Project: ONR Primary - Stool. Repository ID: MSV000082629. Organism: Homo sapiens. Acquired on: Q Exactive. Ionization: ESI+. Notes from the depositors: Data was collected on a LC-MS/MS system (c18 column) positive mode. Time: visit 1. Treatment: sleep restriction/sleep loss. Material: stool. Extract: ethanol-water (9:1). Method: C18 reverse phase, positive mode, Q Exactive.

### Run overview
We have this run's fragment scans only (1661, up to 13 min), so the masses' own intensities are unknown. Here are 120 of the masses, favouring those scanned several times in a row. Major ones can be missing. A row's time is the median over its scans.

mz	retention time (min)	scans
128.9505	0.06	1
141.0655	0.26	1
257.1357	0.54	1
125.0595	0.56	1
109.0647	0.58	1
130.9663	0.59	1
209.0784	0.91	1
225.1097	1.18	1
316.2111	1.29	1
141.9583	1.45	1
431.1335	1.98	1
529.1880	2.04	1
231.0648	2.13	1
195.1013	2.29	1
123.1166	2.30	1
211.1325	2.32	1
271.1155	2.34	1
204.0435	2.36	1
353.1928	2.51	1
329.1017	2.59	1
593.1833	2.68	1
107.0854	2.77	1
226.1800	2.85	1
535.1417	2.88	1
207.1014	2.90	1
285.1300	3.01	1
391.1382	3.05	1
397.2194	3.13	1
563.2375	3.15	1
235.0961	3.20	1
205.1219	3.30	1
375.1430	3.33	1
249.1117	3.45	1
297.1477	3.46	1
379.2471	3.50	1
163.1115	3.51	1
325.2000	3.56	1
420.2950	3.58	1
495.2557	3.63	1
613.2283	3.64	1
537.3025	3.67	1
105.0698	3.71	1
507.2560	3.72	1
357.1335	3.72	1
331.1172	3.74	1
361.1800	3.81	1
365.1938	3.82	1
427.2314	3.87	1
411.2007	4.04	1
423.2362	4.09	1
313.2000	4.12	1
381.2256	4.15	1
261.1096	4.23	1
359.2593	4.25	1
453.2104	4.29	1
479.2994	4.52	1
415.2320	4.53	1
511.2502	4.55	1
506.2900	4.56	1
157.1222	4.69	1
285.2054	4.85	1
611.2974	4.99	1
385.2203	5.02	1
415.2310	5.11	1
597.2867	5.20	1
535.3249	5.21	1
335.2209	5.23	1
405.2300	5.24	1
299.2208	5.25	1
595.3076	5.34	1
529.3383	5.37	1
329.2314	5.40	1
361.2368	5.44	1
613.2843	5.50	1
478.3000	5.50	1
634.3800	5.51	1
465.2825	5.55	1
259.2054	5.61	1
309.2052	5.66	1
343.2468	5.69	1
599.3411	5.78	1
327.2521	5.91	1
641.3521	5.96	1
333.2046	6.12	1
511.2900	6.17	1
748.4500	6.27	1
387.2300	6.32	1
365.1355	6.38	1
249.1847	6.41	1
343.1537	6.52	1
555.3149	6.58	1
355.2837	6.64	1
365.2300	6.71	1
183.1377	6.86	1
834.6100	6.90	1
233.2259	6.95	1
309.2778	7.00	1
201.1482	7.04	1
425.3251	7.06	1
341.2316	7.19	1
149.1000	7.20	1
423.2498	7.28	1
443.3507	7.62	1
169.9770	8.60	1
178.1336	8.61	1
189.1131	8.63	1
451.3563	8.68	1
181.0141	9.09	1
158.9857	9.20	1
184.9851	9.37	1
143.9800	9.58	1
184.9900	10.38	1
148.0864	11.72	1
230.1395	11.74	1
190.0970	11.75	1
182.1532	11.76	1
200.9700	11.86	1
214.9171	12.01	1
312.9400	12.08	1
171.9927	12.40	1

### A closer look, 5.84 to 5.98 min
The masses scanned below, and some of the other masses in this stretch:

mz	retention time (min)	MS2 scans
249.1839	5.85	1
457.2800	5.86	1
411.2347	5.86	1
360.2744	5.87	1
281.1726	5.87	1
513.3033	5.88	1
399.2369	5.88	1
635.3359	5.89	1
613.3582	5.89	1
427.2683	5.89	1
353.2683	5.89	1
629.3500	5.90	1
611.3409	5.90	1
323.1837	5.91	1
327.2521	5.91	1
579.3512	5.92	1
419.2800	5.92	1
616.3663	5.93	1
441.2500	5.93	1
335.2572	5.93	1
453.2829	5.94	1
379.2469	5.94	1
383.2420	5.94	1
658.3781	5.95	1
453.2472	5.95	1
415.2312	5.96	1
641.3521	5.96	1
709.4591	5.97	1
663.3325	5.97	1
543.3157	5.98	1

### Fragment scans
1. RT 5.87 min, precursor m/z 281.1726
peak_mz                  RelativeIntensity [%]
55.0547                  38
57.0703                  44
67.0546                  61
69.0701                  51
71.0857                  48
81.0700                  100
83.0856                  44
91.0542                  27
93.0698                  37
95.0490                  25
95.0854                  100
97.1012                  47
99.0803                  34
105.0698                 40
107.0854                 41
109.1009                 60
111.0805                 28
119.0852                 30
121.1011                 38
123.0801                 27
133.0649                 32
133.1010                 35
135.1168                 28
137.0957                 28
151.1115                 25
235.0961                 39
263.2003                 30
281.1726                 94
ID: Likely formula C14H26O4 ([M+Na]+, ion C14H26NaO4+).
Possible structures for C14H26O4 [M+Na]+ (probability): 17% Tetradecanedioic acid, O=C(O)CCCCCCCCCCCCC(=O)O; 83% something else

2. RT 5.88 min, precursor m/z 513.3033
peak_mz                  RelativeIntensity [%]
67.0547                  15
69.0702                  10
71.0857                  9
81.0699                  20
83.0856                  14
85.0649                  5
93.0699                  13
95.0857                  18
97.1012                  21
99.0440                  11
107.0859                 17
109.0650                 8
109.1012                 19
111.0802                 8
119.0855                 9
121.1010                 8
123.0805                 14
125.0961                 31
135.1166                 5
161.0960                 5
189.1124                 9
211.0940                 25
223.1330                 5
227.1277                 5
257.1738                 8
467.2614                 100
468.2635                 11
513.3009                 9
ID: Tentative composition C25H46NaO9+.

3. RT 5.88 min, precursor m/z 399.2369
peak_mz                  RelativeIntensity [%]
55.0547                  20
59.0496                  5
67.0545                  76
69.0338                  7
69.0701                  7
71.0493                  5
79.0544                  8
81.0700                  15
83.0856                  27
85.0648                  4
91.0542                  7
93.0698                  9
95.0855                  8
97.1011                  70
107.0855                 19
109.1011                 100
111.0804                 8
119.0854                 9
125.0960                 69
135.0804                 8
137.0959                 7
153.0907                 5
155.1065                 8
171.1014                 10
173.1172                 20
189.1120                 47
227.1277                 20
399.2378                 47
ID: Likely formula C21H34O7 ([M+H]+, ion C21H35O7+).

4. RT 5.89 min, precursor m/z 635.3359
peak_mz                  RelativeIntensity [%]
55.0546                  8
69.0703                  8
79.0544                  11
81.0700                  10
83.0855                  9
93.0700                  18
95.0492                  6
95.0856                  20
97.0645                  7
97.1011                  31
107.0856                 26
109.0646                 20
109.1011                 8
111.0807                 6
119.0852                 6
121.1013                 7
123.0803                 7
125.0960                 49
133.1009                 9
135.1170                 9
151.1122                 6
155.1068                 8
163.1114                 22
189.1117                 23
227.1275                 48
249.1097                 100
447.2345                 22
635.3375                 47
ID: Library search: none. Formula: undetermined. By mass alone: 163.1114 C11H15O+, 109.0646 C7H9O+, 107.0856 C8H11+, 97.1011 C7H13+, 95.0856 C7H11+.

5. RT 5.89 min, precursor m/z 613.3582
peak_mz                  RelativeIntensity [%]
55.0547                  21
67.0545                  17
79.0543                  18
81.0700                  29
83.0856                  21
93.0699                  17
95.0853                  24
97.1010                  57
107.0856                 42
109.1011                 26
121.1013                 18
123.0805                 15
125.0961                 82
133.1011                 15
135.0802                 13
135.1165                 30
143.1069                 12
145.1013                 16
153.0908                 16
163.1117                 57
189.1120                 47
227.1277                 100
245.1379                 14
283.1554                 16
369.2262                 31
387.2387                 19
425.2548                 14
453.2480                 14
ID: Likely formula C32H52O11 ([M+H]+, ion C32H53O11+).

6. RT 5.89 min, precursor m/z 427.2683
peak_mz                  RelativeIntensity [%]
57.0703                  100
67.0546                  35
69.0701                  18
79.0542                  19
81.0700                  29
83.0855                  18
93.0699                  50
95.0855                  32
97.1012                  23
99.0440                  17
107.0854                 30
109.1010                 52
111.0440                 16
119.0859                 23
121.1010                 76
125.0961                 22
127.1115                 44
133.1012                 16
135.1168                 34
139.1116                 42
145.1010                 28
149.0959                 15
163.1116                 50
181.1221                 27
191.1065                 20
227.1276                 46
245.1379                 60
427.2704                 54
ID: Formula only (level 4): ion C23H39O7+; adduct uncertain.

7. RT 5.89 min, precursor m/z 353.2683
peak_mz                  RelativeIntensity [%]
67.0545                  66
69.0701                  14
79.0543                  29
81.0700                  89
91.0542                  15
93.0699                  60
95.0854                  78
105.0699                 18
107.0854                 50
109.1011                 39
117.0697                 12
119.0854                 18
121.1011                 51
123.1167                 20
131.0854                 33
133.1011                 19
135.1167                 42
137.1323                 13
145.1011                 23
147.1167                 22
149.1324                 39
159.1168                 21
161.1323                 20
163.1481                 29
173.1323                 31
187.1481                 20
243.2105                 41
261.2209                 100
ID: A weak lead: MG 18:3, C21H36O4, [M+H]+.

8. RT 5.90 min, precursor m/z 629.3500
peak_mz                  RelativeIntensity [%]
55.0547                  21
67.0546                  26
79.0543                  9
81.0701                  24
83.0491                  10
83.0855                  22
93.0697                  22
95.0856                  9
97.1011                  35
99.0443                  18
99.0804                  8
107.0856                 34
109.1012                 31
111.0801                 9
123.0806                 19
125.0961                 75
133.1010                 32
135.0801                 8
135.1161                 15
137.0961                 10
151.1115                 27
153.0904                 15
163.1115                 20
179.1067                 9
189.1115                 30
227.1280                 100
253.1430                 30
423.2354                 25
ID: Tentative composition C32H53O12+. This scan alone may not settle the call.

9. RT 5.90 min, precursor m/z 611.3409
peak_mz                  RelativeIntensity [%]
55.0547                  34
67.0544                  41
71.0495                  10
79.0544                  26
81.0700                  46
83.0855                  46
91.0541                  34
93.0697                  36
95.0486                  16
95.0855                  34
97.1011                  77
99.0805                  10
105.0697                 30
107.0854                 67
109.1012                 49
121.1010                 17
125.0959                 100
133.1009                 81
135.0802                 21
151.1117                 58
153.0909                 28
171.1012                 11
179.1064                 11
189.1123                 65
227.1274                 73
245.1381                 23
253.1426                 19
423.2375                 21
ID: Tentative composition C32H51O11+. Another ion of the same compound would help confirm this.

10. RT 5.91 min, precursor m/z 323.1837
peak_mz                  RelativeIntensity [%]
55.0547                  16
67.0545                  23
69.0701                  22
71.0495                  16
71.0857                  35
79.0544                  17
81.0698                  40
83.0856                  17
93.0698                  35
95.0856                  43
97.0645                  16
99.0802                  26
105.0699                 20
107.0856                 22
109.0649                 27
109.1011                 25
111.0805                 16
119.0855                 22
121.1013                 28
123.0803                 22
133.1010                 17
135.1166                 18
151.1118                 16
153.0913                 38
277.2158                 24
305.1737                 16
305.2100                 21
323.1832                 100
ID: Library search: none. Formula candidates: C18H27O5+ 0.82. Losses from the precursor: H2O to 305.1737. By mass alone: 153.0913 C9H13O2+, 95.0856 C7H11+, 93.0698 C7H9+, 81.0698 C6H9+, 71.0857 C5H11+.

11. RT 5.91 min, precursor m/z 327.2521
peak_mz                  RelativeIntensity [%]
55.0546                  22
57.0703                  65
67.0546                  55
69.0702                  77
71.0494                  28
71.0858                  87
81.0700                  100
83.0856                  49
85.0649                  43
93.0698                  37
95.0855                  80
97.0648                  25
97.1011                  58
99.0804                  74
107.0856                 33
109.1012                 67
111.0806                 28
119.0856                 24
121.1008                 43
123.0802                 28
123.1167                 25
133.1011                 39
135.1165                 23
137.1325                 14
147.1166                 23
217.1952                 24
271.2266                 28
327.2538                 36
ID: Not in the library, but it fragments like MG 16:1 offset by -2.0157 = -H2. That gives C19H34O4 ([M+H]+). Most simply two fewer hydrogens (one more ring or double bond), position undetermined. The formula is firmer than the structure.

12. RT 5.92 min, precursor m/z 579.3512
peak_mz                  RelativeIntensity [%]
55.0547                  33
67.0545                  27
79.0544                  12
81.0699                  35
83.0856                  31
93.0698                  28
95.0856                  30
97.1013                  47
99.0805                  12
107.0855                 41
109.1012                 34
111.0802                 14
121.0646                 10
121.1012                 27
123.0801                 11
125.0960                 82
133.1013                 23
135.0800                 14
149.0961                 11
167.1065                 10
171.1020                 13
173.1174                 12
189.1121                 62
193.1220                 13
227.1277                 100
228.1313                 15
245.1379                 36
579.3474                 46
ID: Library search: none. Formula candidates: C32H51O9+ 0.76. By mass alone: 109.1012 C8H13+, 107.0855 C8H11+, 97.1013 C7H13+, 83.0856 C6H11+, 81.0699 C6H9+.

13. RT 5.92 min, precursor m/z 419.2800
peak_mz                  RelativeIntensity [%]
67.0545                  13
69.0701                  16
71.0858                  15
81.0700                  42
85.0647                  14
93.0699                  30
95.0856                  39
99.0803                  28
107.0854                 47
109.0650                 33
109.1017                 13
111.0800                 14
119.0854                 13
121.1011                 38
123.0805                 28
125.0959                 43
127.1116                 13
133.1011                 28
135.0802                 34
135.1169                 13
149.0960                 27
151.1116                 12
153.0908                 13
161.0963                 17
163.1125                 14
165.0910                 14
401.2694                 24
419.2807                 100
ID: Tentative composition C25H39O5+. This scan alone may not settle the call.

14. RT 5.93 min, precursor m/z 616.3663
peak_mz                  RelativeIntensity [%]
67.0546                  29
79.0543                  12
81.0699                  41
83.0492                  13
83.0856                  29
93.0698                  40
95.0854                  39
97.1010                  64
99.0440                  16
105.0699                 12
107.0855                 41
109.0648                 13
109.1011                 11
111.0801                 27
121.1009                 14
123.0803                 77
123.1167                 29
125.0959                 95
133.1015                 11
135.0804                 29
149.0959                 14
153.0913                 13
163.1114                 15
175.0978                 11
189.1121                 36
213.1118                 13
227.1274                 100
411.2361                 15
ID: Tentative composition C31H54NO11+.

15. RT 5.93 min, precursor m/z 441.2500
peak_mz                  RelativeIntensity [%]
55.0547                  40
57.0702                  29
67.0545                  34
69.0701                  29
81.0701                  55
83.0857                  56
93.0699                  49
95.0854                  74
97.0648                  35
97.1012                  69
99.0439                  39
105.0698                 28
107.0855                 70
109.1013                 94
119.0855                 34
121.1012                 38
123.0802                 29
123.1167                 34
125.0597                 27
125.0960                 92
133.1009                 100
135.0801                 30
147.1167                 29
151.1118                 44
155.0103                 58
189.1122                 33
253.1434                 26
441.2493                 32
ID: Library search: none. Formula candidates: C22H38N2O5P+ 0.08. By mass alone: 109.1013 C8H13+, 107.0855 C8H11+, 97.1012 C7H13+, 95.0854 C7H11+, 83.0857 C6H11+.

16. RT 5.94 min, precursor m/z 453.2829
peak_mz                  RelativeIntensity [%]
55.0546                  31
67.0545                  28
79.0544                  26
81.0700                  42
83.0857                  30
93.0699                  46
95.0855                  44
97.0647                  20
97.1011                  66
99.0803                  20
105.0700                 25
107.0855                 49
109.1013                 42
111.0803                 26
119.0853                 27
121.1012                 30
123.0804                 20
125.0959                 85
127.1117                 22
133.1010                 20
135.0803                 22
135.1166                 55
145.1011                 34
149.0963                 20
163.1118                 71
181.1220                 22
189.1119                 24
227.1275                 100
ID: Formula C25H40O7 ([M+H]+), rings plus double bonds: 6. No structure assigned.

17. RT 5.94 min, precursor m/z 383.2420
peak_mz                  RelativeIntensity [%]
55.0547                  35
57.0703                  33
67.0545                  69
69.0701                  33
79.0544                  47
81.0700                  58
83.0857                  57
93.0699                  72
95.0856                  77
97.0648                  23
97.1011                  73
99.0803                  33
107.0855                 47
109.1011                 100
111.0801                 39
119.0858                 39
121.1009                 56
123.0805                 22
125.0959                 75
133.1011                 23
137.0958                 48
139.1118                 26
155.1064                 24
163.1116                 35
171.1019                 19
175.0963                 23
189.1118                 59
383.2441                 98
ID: Tentative composition C21H35O6+.

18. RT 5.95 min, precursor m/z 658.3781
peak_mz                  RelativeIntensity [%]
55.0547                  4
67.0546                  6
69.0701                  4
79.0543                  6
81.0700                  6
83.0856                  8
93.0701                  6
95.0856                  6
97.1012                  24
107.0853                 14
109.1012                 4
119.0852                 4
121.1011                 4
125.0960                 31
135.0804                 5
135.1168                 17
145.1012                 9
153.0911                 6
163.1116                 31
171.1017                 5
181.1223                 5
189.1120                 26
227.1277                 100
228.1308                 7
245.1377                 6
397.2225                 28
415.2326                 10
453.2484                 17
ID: Likely formula C33H52O12 ([M+NH4]+, ion C33H56NO12+). This scan alone may not settle the call.

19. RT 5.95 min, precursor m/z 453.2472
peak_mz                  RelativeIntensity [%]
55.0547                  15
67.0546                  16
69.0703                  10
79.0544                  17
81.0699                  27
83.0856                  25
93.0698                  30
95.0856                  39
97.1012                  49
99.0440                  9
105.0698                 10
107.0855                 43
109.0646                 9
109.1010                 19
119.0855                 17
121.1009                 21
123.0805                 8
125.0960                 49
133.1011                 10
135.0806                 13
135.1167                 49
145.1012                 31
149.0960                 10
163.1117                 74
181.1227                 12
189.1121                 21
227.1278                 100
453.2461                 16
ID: The ion at 227.1278 would be the monomer if this is a proton-bound dimer. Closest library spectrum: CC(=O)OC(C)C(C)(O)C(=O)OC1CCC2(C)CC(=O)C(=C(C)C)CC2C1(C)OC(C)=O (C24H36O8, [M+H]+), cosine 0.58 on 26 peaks; too weak to name it. Formula candidates: C24H37O8+ 0.84. By mass alone: 163.1117 C11H15O+, 135.1167 C10H15+, 107.0855 C8H11+, 97.1012 C7H13+, 95.0856 C7H11+.

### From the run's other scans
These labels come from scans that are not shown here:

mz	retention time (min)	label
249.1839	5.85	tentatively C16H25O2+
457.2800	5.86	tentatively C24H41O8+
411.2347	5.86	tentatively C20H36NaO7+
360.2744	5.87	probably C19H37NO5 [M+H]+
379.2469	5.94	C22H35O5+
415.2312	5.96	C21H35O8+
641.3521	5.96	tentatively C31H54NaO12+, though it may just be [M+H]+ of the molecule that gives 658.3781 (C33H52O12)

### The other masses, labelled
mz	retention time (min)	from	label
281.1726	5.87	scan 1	probably C14H26O4 [M+Na]+
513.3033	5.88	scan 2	tentatively C25H46NaO9+
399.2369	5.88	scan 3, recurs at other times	probably C21H34O7 [M+H]+ (perhaps background, or a peak's tail)
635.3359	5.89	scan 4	not assigned
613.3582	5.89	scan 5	probably C32H52O11 [M+H]+
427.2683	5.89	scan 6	C23H39O7+
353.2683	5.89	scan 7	tentatively MG 18:3, C21H36O4 [M+H]+
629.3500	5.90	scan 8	tentatively C32H53O12+
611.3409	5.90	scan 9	tentatively C32H51O11+
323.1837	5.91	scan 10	not assigned
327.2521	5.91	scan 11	probably C19H34O4 [M+H]+
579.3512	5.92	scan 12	not assigned
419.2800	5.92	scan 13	tentatively C25H39O5+
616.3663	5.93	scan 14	tentatively C31H54NO11+
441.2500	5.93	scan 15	not assigned
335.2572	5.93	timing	probably [M+H-H2O]+ of the molecule that gives 353.2683 (tentatively MG 18:3)
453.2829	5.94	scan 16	probably C25H40O7 [M+H]+
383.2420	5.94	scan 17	tentatively C21H35O6+
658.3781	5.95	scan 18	probably C33H52O12 [M+NH4]+
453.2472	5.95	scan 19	not assigned
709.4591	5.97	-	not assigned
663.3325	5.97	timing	probably [M+Na]+ of the molecule that gives 658.3781 (C33H52O12)
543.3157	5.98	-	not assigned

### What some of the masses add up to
- At 5.89 min, 2 masses probably come from one molecule, tentatively MG 18:3 (C21H36O4): 353.2683 [M+H]+ and 335.2572 [M+H-H2O]+.
- At 5.95 min, 2 masses probably come from one molecule, C33H52O12: 658.3781 [M+NH4]+ and 663.3325 [M+Na]+.